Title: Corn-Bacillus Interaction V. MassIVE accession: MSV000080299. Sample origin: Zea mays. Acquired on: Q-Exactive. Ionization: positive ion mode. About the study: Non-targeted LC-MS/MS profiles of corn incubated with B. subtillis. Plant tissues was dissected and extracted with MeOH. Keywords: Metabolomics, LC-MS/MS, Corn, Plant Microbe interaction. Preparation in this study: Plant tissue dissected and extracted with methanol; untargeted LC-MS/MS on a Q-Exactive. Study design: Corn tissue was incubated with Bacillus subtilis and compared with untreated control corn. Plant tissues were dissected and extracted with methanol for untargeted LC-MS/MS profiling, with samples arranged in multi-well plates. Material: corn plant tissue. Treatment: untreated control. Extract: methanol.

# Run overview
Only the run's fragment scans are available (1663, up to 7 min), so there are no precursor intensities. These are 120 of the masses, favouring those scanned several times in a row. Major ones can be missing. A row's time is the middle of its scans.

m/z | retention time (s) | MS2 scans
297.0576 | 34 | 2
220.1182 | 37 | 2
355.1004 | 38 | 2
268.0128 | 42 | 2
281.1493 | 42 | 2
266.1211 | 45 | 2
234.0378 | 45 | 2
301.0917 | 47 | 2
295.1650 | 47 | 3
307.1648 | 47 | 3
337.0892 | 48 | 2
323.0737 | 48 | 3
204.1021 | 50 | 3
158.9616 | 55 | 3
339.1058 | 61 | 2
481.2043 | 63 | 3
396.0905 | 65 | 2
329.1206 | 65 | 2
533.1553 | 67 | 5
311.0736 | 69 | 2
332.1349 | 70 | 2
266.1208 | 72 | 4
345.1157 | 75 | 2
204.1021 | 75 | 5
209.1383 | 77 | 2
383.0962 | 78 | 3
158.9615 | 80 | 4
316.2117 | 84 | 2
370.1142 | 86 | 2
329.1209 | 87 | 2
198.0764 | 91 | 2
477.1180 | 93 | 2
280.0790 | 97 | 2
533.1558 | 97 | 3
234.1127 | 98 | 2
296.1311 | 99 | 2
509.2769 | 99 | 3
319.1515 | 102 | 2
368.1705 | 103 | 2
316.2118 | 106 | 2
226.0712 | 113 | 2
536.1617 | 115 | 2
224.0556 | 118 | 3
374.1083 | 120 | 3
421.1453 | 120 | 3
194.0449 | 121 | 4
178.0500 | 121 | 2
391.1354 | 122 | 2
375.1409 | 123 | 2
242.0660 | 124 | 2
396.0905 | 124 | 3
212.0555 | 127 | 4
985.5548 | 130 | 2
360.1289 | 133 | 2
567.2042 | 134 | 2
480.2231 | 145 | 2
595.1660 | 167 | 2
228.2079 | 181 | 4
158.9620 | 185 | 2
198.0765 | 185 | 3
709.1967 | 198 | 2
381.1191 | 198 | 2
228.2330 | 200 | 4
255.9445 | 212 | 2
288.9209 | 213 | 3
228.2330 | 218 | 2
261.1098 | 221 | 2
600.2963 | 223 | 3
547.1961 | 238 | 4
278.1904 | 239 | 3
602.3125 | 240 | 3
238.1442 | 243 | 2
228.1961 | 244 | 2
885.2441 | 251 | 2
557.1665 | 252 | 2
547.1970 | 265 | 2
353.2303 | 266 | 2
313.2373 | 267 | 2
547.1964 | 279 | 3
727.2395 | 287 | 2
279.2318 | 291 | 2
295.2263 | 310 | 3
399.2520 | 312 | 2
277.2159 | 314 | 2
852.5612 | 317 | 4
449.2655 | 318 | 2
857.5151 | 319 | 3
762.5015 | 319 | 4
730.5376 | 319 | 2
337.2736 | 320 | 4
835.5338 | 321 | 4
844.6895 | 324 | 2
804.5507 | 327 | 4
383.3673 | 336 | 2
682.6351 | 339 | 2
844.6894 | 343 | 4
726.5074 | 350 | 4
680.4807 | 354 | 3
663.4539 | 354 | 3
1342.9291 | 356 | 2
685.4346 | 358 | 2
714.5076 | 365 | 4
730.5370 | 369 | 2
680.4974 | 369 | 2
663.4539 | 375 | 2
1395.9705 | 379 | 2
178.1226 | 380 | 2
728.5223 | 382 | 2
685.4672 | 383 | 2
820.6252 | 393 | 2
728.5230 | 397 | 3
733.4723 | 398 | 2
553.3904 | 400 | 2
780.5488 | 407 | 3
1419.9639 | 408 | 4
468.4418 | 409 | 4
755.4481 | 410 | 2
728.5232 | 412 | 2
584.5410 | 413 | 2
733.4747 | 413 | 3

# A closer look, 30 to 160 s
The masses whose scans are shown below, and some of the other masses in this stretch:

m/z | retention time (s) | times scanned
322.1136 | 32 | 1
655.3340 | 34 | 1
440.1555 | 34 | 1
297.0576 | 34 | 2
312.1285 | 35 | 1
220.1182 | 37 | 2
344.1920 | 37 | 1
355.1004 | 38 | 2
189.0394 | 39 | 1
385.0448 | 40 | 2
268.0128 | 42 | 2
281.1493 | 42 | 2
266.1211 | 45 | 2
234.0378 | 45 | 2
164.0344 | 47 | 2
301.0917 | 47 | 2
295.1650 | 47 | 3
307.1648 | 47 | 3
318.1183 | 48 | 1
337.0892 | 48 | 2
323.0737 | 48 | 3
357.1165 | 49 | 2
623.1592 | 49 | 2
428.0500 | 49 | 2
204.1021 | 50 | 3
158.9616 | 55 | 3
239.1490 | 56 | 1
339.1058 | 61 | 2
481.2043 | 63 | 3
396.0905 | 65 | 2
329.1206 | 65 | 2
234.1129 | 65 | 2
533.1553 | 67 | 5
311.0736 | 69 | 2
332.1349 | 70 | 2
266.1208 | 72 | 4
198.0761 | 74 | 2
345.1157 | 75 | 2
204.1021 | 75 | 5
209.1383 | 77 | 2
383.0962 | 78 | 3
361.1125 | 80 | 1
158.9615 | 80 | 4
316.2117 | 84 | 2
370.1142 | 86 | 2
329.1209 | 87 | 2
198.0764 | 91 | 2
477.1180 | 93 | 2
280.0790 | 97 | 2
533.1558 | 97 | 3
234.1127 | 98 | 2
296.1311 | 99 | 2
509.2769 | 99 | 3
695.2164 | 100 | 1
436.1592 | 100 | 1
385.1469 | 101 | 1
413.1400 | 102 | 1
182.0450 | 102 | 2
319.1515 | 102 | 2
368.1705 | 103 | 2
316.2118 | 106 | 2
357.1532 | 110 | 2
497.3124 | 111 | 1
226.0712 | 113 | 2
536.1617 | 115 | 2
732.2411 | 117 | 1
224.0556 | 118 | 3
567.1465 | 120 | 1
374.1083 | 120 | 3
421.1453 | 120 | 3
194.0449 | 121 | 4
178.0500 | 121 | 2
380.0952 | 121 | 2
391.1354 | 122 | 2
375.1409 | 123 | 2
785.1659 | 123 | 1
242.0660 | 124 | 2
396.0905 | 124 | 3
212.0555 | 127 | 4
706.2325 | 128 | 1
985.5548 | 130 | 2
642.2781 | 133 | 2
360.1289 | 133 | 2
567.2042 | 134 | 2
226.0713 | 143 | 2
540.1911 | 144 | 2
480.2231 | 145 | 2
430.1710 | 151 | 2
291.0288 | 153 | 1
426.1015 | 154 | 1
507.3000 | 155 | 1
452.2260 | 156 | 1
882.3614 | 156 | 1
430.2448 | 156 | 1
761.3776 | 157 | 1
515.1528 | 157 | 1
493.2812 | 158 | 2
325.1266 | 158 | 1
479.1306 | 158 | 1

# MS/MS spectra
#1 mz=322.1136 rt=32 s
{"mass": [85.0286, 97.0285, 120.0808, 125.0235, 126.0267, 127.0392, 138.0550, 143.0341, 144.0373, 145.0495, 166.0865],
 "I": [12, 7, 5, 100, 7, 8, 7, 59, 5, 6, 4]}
Composition C12H20NO9+; not identified further. (p = 1.00).
Peak assignments:
85.0286 = C4H5O2+
97.0285 = C5H5O2+
125.0235 = C6H5O3+
127.0392 = C6H7O3+
143.0341 = C6H7O4+
145.0495 = C6H9O4+
166.0865 = C9H12NO2+

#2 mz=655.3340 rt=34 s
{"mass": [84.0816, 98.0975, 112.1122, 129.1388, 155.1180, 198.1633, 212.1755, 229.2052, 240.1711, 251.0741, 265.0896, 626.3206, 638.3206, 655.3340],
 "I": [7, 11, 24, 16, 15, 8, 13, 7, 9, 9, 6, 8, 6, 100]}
Likely formula C34H46N4O9 ([M+H]+, ion C34H47N4O9+). (p = 0.92).
Peak assignments:
84.0816 = C5H10N+
98.0975 = C6H12N+
112.1122 = C7H14N+
129.1388 = C7H17N2+
155.1180 = C8H15N2O+
212.1755 = C11H22N3O+
240.1711 = C12H22N3O2+
655.3340 = C34H47N4O9+ (precursor)

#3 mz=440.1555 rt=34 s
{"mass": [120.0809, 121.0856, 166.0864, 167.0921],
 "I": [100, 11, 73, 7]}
Formula only (level 4): ion C20H26NO10+; adduct uncertain.
Peak assignments:
166.0864 = C9H12NO2+

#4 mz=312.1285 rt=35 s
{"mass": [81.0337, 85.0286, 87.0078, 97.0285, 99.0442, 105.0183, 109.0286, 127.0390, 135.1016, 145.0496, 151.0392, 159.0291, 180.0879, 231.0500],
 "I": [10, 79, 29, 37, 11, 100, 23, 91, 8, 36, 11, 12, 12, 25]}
Likely formula C11H18O9 ([M+NH4]+, ion C11H22NO9+). (p = 0.98).
Ranked candidates for C11H18O9 [M+NH4]+:
CCOC1OC(COC(=O)CC(=O)O)C(O)C(O)C1O (in silico) 19%
none of these 81%
Peak assignments:
81.0337 = C5H5O+
85.0286 = C4H5O2+
87.0078 = C3H3O3+
97.0285 = C5H5O2+
99.0442 = C5H7O2+
105.0183 = C3H5O4+
109.0286 = C6H5O2+
127.0390 = C6H7O3+
135.1016 = C6H15O3+
145.0496 = C6H9O4+
151.0392 = C8H7O3+
159.0291 = C6H7O5+
231.0500 = C9H11O7+

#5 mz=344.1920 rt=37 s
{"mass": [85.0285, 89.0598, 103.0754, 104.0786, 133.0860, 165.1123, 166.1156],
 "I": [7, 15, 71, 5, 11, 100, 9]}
Likely formula C13H26O9 ([M+NH4]+, ion C13H30NO9+). (p = 1.00). Class: Organooxygen compounds.
Ranked candidates for C13H26O9 [M+NH4]+:
COCCOCCOCCOC1OC(CO)C(O)C(O)C1O (in silico) 20%
none of these 80%
Peak assignments:
85.0285 = C4H5O2+
89.0598 = C4H9O2+
103.0754 = C5H11O2+
133.0860 = C6H13O3+
165.1123 = C7H17O4+

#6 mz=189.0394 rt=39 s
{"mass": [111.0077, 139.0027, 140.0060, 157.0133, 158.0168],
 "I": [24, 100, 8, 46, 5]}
Likely formula C7H8O6 ([M+H]+, ion C7H9O6+). (p = 0.98).
Ranked candidates for C7H8O6 [M+H]+:
2-(methoxycarbonylmethyl)but-2-enedioic acid, COC(=O)CC(=CC(=O)O)C(=O)O 21%
3-(methoxycarbonyl)pent-2-enedioic acid, COC(=O)C(=CC(=O)O)CC(=O)O 10%
none of these 69%
Peak assignments:
111.0077 = C5H3O3+ (loss of C2H6O3)
157.0133 = C6H5O5+ (loss of CH4O)

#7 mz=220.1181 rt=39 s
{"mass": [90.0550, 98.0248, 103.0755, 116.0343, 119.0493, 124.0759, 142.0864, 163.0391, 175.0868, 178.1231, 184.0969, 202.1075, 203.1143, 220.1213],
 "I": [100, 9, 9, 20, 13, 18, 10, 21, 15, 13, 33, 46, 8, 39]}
Tentative: pantothenic acid (C9H17NO5, [M+H]+), CC(C)(CO)C(O)C(=O)NCCC(=O)O, or a close isomer.
Peak assignments:
90.0550 = C3H8NO2+
103.0755 = C5H11O2+
116.0343 = C4H6NO3+
124.0759 = C7H10NO+
142.0864 = C7H12NO2+ (loss of C2H6O3)
184.0969 = C9H14NO3+ (loss of 2 H2O)
202.1075 = C9H16NO4+ (loss of H2O)

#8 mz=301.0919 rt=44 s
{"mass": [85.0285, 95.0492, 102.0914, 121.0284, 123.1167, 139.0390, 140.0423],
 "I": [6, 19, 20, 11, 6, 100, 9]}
Likely formula C13H16O8 ([M+H]+, ion C13H17O8+). (p = 0.99).
Ranked candidates for C13H16O8 [M+H]+:
Benzoic acid + 1O, O-Hex, O=C(O)c1ccc(OC2OC(CO)C(O)C(O)C2O)cc1 10%
1-(4-Hydroxybenzoyl)glucose, O=C(OC1OC(CO)C(O)C(O)C1O)c1ccc(O)cc1 9%
none of these 81%
Peak assignments:
85.0285 = C4H5O2+
95.0492 = C6H7O+
121.0284 = C7H5O2+
123.1167 = C9H15+
139.0390 = C7H7O3+

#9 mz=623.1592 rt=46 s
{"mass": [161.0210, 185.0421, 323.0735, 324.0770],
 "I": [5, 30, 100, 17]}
Comes out with scan 8, and together they fit one molecule, C13H16O8, as [M+H]+ there and [2M+Na]+ here. That would make the ion C26H32NaO16+.
Peak assignments:
161.0210 = C7H6NaO3+
185.0421 = C6H10NaO5+
323.0735 = C13H16NaO8+

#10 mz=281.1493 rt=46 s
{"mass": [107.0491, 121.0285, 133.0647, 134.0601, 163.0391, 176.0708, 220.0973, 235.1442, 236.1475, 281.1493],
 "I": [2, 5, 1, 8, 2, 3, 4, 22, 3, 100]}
Best ion formula, uncertain: C14H21N2O4+. (p = 0.90).
Ranked candidates for C14H20N2O4 [M+H]+:
CCC(C)C(N=Cc1c(CO)cnc(C)c1O)C(=O)O 17%
Val-Tyr, CC(C)C(N)C(=O)NC(Cc1ccc(O)cc1)C(=O)O 3%
none of these 80%
Peak assignments:
107.0491 = C7H7O+
121.0285 = C7H5O2+
133.0647 = C9H9O+
134.0601 = C8H8NO+
163.0391 = C9H7O3+
176.0708 = C10H10NO2+
220.0973 = C12H14NO3+ (loss of C2H7NO)
235.1442 = C13H19N2O2+ (loss of CH2O2)
281.1493 = C14H21N2O4+ (precursor)

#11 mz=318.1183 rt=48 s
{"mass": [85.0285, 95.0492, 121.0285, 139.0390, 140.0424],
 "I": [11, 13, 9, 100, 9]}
Elutes with scan 8, and together they fit one molecule, C13H16O8, as [M+H]+ there and [M+NH4]+ here. Tentatively Benzoic acid + 1O, O-Hex, O=C(O)c1ccc(OC2OC(CO)C(O)C(O)C2O)cc1 or a related isomer (C13H16O8, [M+NH4]+). (p = 0.62).
Ranked candidates for C13H16O8 [M+NH4]+:
Benzoic acid + 1O, O-Hex, O=C(O)c1ccc(OC2OC(CO)C(O)C(O)C2O)cc1 14%
glucosyl salicylate, O=C(OC1OC(CO)C(O)C(O)C1O)c1ccccc1O 4%
1-(4-Hydroxybenzoyl)glucose, O=C(OC1OC(CO)C(O)C(O)C1O)c1ccc(O)cc1 4%
none of these 78%
Peak assignments:
85.0285 = C4H5O2+
95.0492 = C6H7O+
121.0285 = C7H5O2+
139.0390 = C7H7O3+

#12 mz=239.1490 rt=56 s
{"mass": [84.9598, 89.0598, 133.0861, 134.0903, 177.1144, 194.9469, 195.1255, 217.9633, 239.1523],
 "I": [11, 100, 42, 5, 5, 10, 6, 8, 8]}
Composition C10H23O6+; not identified further. (p = 1.00). Class: Organooxygen compounds. Possibly formed in the source.
Peak assignments:
89.0598 = C4H9O2+
133.0861 = C6H13O3+

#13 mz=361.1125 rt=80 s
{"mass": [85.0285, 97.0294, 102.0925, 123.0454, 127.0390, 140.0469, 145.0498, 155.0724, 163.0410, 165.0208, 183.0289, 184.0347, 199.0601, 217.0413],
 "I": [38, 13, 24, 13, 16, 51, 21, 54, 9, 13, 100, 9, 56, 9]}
Glucosyringic acid, COc1cc(C(=O)O)cc(OC)c1OC1OC(CO)C(O)C(O)C1O or a close isomer (C15H20O10, [M+H]+). (p = 0.90).
Ranked candidates for C15H20O10 [M+H]+:
Glucosyringic acid, COc1cc(C(=O)O)cc(OC)c1OC1OC(CO)C(O)C(O)C1O 43%
Benzoic acid + 1O, 2MeO, O-Hex, COc1cc(C(=O)OC2OC(CO)C(O)C(O)C2O)cc(OC)c1O 6%
COc1cc(C(=O)OC2OC(CO)C(O)C(O)C2O)cc(O)c1OC 3%
none of these 48%
Peak assignments:
85.0285 = C4H5O2+
97.0294 = C5H5O2+
127.0390 = C6H7O3+
140.0469 = C7H8O3+•
145.0498 = C6H9O4+
183.0289 = C8H7O5+
199.0601 = C9H11O5+

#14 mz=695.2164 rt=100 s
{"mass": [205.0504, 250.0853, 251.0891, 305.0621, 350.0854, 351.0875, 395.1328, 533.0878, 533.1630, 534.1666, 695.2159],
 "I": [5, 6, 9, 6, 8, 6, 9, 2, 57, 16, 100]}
Likely formula C30H40O17 ([M+Na]+, ion C30H40NaO17+). (p = 0.96).
Peak assignments:
205.0504 = C11H9O4+
251.0891 = C11H16NaO5+
305.0621 = C13H14NaO7+
350.0854 = C13H18O11+•
351.0875 = C20H15O6+
533.1630 = C24H30NaO12+
695.2159 = C30H40NaO17+ (precursor)

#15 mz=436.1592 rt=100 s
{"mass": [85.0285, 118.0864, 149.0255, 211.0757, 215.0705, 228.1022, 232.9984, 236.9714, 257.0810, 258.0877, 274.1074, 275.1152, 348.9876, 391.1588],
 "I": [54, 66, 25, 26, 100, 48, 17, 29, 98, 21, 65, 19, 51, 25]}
Likely formula C21H25NO9 ([M+H]+, ion C21H26NO9+). (p = 0.93).
Ranked candidates for C21H25NO9 [M+H]+:
NC(Cc1ccc(Oc2ccc(OC3OC(CO)C(O)C(O)C3O)cc2)cc1)C(=O)O (in silico) 15%
none of these 85%
Peak assignments:
85.0285 = C4H5O2+
118.0864 = C5H12NO2+
211.0757 = C14H11O2+
215.0705 = C13H11O3+
228.1022 = C14H14NO2+
257.0810 = C15H13O4+
258.0877 = C15H14O4+•
274.1074 = C15H16NO4+
275.1152 = C15H17NO4+•

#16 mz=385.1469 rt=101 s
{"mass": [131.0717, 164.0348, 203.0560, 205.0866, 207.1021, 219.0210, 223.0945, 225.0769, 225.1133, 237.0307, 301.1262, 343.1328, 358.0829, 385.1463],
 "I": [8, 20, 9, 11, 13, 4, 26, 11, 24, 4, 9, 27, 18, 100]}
Best ion formula, uncertain: C16H26NaO9+.

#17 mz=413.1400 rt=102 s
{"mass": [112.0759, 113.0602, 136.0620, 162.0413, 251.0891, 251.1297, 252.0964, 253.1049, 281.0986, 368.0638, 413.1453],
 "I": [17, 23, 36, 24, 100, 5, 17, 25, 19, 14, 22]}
Losses from the precursor: C5H8O4 to 281.0986. Low-mass fragments fit 162.0413 C6H4N5O+, 136.0620 C5H6N5+, 113.0602 C6H9O2+, 112.0759 C6H10NO+. Formula candidates: C19H21N6O3S+, score 0.16.

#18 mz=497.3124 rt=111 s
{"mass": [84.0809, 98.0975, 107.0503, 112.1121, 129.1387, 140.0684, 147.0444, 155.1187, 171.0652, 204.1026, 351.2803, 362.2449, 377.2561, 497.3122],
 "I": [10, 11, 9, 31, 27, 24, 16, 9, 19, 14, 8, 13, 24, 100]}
Likely formula C28H40N4O4 ([M+H]+, ion C28H41N4O4+). (p = 0.89).
Ranked candidates for C28H40N4O4 [M+H]+:
O=C1CC(c2ccc(O)cc2)NCCCNCCCCN(C(=O)CCc2ccc(O)cc2)CCCN1 (in silico) 20%
none of these 80%
Peak assignments:
84.0809 = C5H10N+
98.0975 = C6H12N+
112.1121 = C7H14N+
129.1387 = C7H17N2+
140.0684 = C5H8N4O+•
147.0444 = C9H7O2+
155.1187 = C8H15N2O+
171.0652 = C8H11O4+
204.1026 = C12H14NO2+
351.2803 = C24H35N2+
362.2449 = C20H32N3O3+
497.3122 = C28H41N4O4+ (precursor)

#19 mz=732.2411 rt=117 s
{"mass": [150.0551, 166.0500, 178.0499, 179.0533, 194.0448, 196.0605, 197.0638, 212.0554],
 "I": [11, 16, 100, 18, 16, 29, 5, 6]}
Formula candidates: C37H38N3O13+, score 0.15.

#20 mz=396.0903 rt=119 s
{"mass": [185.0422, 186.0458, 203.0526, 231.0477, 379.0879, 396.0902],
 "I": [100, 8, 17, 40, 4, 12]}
[M+Na]+ of C15H19NO10; probably DIMBOA + O-Hex, COc1ccc2c(c1)OC(OC1OC(CO)C(O)C(O)C1O)C(=O)N2O or a near isomer. (p = 0.86).
Peak assignments:
185.0422 = C6H10NaO5+
203.0526 = C6H12NaO6+
231.0477 = C7H12NaO7+
396.0902 = C15H19NNaO10+ (precursor)

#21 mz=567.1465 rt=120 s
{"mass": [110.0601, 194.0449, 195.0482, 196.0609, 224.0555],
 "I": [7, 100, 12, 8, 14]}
Best ion formula, uncertain: C24H27N2O14+. (p = 0.51).
Peak assignments:
110.0601 = C6H8NO+
194.0449 = C9H8NO4+
196.0609 = C9H10NO4+
224.0555 = C10H10NO5+

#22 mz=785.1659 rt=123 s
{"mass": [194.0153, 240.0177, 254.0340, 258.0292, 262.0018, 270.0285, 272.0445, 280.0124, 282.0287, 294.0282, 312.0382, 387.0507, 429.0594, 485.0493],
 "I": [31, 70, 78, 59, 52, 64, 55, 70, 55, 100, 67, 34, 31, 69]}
Elutes with scan 20, and the two masses fit one molecule, C15H19NO10, as [M+Na]+ there and [2M+K]+ here. That would make the ion C30H38KN2O20+.
Peak assignments:
254.0340 = C13H11KO3+•
258.0292 = C12H11KO4+•
272.0445 = C13H13KO4+•
282.0287 = C14H11KO4+•

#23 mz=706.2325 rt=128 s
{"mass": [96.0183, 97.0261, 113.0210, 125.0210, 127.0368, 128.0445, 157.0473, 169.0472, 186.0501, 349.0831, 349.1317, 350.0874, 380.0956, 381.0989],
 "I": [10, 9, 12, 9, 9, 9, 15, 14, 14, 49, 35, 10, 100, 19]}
Formula candidates: C31H41NNaO16+, score 0.09.

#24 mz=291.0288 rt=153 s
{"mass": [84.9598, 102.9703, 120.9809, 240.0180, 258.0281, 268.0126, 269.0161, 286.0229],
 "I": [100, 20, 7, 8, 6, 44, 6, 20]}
Probably not a sample metabolite as such: calcium adduct ion, CaC11H11N2O5+. (p = 0.65)

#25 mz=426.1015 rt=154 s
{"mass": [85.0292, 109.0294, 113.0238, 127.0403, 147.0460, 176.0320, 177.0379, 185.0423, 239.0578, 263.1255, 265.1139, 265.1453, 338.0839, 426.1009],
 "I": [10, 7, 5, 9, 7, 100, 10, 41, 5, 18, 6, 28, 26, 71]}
Likely formula C16H21NO11 ([M+Na]+, ion C16H21NNaO11+). (p = 0.78).
Peak assignments:
85.0292 = C4H5O2+
109.0294 = C6H5O2+
113.0238 = C5H5O3+
176.0320 = C7H7NNaO3+
185.0423 = C6H10NaO5+
263.1255 = C13H20NaO4+
338.0839 = C13H17NNaO8+ (loss of C3H4O3)
426.1009 = C16H21NNaO11+ (precursor)

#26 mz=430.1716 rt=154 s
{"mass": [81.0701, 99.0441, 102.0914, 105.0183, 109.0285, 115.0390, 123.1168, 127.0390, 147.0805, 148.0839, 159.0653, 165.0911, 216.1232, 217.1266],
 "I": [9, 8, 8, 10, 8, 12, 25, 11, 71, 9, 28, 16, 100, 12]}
Best ion formula, uncertain: C19H28NO10+. (p = 0.90).
Peak assignments:
81.0701 = C6H9+
99.0441 = C5H7O2+
105.0183 = C3H5O4+
109.0285 = C6H5O2+
115.0390 = C5H7O3+
123.1168 = C9H15+
127.0390 = C6H7O3+
147.0805 = C10H11O+
159.0653 = C7H11O4+
165.0911 = C10H13O2+
216.1232 = C10H18NO4+

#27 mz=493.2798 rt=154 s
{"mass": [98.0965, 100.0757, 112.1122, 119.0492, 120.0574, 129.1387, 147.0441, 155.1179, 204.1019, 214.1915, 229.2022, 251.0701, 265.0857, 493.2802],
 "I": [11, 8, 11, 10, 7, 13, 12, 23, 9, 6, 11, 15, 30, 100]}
Tentatively O=C1C2c3cc(ccc3OC2c2ccc(O)cc2)C2CC(O)=NCCCN1CCCCNCCCN2 or a related isomer (C28H36N4O4, [M+H]+). (p = 0.51).
Ranked candidates for C28H36N4O4 [M+H]+:
O=C1C2c3cc(ccc3OC2c2ccc(O)cc2)C2CC(O)=NCCCN1CCCCNCCCN2 38%
O=C1CC2NCCCNCCCCN(CCCN1)C(=O)C=Cc1ccc(O)c(c1)Oc1ccc2cc1 10%
O=C1CC2NCCCNCCCCN(CCCN1)C(=O)C1c3c(cccc32)OC1c1ccc(O)cc1 5%
none of these 47%
Peak assignments:
98.0965 = C6H12N+
100.0757 = C5H10NO+
112.1122 = C7H14N+
119.0492 = C8H7O+
120.0574 = C8H8O+•
129.1387 = C7H17N2+
147.0441 = C9H7O2+
155.1179 = C8H15N2O+
204.1019 = C12H14NO2+
214.1915 = C11H24N3O+
229.2022 = C11H25N4O+
251.0701 = C16H11O3+
265.0857 = C17H13O3+
493.2802 = C28H37N4O4+ (precursor)

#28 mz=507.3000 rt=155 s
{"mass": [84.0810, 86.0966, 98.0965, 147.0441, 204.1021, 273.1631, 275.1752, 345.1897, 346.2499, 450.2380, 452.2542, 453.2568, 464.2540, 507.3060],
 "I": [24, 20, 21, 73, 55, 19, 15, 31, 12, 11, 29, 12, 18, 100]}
Low-mass fragments fit 98.0965 C6H12N+, 86.0966 C5H12N+, 84.0810 C5H10N+.

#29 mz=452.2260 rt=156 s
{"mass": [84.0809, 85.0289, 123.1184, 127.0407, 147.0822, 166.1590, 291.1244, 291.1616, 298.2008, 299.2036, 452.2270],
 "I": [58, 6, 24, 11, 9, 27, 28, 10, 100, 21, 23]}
[M+Na]+ of C21H35NO8, probably COC(=O)CCC(=O)OCCN1C(C)(C)CC(OC(=O)CCC(=O)OC)CC1(C)C. This ion alone may not settle the call. (p = 0.73).
Peak assignments:
84.0809 = C5H10N+ tetrahydropyridinium (piperidine type)
85.0289 = C4H5O2+
166.1590 = C11H20N+
298.2008 = C16H28NO4+
452.2270 = C21H35NNaO8+ (precursor)

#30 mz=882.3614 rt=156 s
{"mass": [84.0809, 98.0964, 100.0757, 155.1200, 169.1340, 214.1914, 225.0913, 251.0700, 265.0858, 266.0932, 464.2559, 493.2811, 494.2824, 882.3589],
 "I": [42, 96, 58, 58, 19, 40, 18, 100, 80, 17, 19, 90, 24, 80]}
Low-mass fragments fit 169.1340 C9H17N2O+, 100.0757 C5H10NO+, 98.0964 C6H12N+, 84.0809 C5H10N+.

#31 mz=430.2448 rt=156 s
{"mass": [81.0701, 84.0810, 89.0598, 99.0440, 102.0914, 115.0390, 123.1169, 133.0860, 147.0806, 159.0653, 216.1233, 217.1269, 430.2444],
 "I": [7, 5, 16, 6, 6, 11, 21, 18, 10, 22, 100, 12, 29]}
Elutes with scan 29, and the two masses fit one molecule, C21H35NO8, as [M+Na]+ there and [M+H]+ here. [M+H]+ of C21H35NO8, probably COC(=O)CCC(=O)OCCN1C(C)(C)CC(OC(=O)CCC(=O)OC)CC1(C)C. (p = 0.76).
Ranked candidates for C21H35NO8 [M+H]+:
COC(=O)CCC(=O)OCCN1C(C)(C)CC(OC(=O)CCC(=O)OC)CC1(C)C 76%
none of these 24%
Peak assignments:
81.0701 = C6H9+
84.0810 = C5H10N+ tetrahydropyridinium (piperidine type)
89.0598 = C4H9O2+ from *CCC(=O)OC
99.0440 = C5H7O2+
102.0914 = C5H12NO+
115.0390 = C5H7O3+ from *C(=O)CCC(=O)OC
123.1169 = C9H15+
133.0860 = C6H13O3+
147.0806 = C10H11O+
159.0653 = C7H11O4+ from *CCOC(=O)CCC(=O)OC
216.1233 = C10H18NO4+
430.2444 = C21H36NO8+ (precursor)

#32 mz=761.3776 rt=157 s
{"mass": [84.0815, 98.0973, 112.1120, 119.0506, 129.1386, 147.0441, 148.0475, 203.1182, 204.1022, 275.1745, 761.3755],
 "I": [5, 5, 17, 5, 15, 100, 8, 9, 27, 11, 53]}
Low-mass fragments fit 129.1386 C7H17N2+, 112.1120 C7H14N+.

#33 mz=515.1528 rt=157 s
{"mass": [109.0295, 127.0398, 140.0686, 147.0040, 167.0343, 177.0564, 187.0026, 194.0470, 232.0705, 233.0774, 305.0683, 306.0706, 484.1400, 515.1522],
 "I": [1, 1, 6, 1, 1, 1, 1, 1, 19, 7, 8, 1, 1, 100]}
Likely formula C24H28O11 ([M+Na]+, ion C24H28NaO11+).

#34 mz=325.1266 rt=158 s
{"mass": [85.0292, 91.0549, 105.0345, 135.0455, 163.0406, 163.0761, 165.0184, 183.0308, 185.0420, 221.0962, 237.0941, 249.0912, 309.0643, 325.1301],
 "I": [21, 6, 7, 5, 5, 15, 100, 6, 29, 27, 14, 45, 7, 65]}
Low-mass fragments fit 91.0549 C7H7+, 85.0292 C4H5O2+.

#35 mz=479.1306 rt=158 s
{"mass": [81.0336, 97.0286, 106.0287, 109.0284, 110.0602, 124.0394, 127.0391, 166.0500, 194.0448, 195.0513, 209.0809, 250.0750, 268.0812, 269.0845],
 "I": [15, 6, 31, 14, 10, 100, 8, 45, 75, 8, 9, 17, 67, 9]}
Low-mass fragments fit 127.0391 C6H7O3+, 124.0394 C6H6NO2+, 110.0602 C6H8NO+, 109.0284 C6H5O2+, 97.0286 C5H5O2+, 81.0336 C5H5O+.

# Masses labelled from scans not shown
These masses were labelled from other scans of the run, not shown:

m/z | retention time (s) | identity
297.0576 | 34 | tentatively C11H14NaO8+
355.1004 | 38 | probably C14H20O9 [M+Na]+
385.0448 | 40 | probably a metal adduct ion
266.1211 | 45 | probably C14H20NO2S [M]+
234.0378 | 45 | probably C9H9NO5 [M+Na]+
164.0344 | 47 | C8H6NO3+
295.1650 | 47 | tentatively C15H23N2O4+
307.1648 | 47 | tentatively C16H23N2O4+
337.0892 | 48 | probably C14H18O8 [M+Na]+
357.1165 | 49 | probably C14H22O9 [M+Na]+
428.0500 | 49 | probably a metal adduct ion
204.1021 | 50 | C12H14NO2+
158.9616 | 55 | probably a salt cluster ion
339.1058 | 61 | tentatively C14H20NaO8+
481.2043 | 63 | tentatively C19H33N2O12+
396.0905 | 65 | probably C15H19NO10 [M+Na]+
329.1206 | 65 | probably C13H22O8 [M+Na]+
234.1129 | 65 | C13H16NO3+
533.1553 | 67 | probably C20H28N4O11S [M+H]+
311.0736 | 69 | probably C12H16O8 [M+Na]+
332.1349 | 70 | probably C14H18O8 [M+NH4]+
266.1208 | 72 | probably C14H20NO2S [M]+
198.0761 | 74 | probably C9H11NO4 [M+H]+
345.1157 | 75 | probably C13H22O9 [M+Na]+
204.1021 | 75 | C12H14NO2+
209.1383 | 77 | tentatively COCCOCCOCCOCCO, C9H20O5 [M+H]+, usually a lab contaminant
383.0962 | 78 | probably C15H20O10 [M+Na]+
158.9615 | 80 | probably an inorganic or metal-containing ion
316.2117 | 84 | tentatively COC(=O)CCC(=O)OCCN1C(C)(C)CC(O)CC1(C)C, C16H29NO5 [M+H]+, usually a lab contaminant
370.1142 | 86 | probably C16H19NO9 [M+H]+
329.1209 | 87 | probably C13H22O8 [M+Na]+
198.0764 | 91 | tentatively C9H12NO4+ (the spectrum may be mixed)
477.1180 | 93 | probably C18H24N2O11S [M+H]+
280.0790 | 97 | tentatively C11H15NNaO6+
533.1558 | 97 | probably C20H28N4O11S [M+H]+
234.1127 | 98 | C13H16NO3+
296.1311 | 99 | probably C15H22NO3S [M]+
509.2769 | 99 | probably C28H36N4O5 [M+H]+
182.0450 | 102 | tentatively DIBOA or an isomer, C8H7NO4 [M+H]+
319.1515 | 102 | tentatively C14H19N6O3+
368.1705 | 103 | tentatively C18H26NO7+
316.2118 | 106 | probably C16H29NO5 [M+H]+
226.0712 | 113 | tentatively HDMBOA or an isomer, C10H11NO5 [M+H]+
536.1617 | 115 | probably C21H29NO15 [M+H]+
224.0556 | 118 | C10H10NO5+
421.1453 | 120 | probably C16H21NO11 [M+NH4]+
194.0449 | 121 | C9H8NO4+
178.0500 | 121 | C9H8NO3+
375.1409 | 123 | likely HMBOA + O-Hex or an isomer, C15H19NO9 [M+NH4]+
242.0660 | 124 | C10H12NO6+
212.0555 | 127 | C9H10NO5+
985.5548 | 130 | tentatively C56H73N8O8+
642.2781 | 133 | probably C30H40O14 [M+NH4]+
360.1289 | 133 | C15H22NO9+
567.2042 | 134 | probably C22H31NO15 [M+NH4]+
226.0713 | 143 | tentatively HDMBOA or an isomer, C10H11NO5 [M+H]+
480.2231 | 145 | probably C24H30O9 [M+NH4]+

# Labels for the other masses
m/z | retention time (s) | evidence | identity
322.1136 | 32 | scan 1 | C12H20NO9+
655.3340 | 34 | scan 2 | probably C34H46N4O9 [M+H]+
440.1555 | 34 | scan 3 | C20H26NO10+
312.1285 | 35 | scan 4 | probably C11H18O9 [M+NH4]+
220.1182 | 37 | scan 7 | tentatively pantothenic acid or an isomer, C9H17NO5 [M+H]+
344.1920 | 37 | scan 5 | probably C13H26O9 [M+NH4]+
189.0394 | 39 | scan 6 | probably C7H8O6 [M+H]+
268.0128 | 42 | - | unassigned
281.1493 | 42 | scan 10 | tentatively C14H21N2O4+
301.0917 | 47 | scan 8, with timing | probably [M+H]+ of the molecule that gives 318.1183 (tentatively Benzoic acid + 1O, O-Hex or an isomer)
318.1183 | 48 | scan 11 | tentatively Benzoic acid + 1O, O-Hex or an isomer, C13H16O8 [M+NH4]+
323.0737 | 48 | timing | probably [M+Na]+ of the molecule that gives 318.1183 (tentatively Benzoic acid + 1O, O-Hex or an isomer)
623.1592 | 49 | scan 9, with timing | probably [2M+Na]+ of the molecule that gives 318.1183 (tentatively Benzoic acid + 1O, O-Hex or an isomer)
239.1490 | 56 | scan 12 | C10H23O6+
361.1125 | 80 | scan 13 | Glucosyringic acid or an isomer, C15H20O10 [M+H]+
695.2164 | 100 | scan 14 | probably C30H40O17 [M+Na]+
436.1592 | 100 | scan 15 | probably C21H25NO9 [M+H]+
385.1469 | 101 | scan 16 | tentatively C16H26NaO9+
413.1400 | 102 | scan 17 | unassigned
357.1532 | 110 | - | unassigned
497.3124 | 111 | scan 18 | probably C28H40N4O4 [M+H]+
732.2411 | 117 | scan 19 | unassigned
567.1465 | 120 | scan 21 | tentatively C24H27N2O14+
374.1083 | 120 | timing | probably [M+H]+ of the molecule that gives 396.0905 (likely DIMBOA + O-Hex or an isomer)
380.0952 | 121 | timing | probably [M+Na]+ of the molecule that gives 375.1409 (likely HMBOA + O-Hex or an isomer)
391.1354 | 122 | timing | probably [M+NH4]+ of the molecule that gives 396.0905 (likely DIMBOA + O-Hex or an isomer)
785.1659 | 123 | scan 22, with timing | probably [2M+K]+ of the molecule that gives 396.0905 (likely DIMBOA + O-Hex or an isomer)
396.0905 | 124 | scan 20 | likely DIMBOA + O-Hex or an isomer, C15H19NO10 [M+Na]+
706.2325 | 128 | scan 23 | unassigned
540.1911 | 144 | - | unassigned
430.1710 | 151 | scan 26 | tentatively C19H28NO10+
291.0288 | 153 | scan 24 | probably a calcium adduct ion
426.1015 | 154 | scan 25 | probably C16H21NO11 [M+Na]+
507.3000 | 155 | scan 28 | unassigned
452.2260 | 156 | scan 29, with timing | probably [M+Na]+ of the molecule that gives 430.2448 (C21H35NO8), usually a lab contaminant
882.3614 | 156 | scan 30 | unassigned
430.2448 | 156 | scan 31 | likely COC(=O)CCC(=O)OCCN1C(C)(C)CC(OC(=O)CCC(=O)OC)CC1(C)C, C21H35NO8 [M+H]+, usually a lab contaminant
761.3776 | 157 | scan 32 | unassigned
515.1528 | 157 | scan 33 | probably C24H28O11 [M+Na]+
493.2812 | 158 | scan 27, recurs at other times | tentatively O=C1C2c3cc(ccc3OC2c2ccc(O)cc2)C2CC(O)=NCCCN1CCCCNCCCN2 or an isomer, C28H36N4O4 [M+H]+ (perhaps background, or a peak's tail)
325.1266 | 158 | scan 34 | unassigned
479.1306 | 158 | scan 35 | unassigned

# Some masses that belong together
- At 48 s, 4 masses probably come from one molecule, tentatively Benzoic acid + 1O, O-Hex or an isomer (C13H16O8): 318.1183 [M+NH4]+, 301.0917 [M+H]+, 323.0737 [M+Na]+ and 623.1592 [2M+Na]+.
- At 123 s, 2 masses probably come from one molecule, likely HMBOA + O-Hex or an isomer (C15H19NO9): 375.1409 [M+NH4]+ and 380.0952 [M+Na]+.
- At 124 s, 4 masses probably come from one molecule, likely DIMBOA + O-Hex or an isomer (C15H19NO10): 396.0905 [M+Na]+, 374.1083 [M+H]+, 391.1354 [M+NH4]+ and 785.1659 [2M+K]+.
- At 156 s, 2 masses probably come from one molecule, likely COC(=O)CCC(=O)OCCN1C(C)(C)CC(OC(=O)CCC(=O)OC)CC1(C)C (C21H35NO8), usually a lab contaminant: 430.2448 [M+H]+ and 452.2260 [M+Na]+.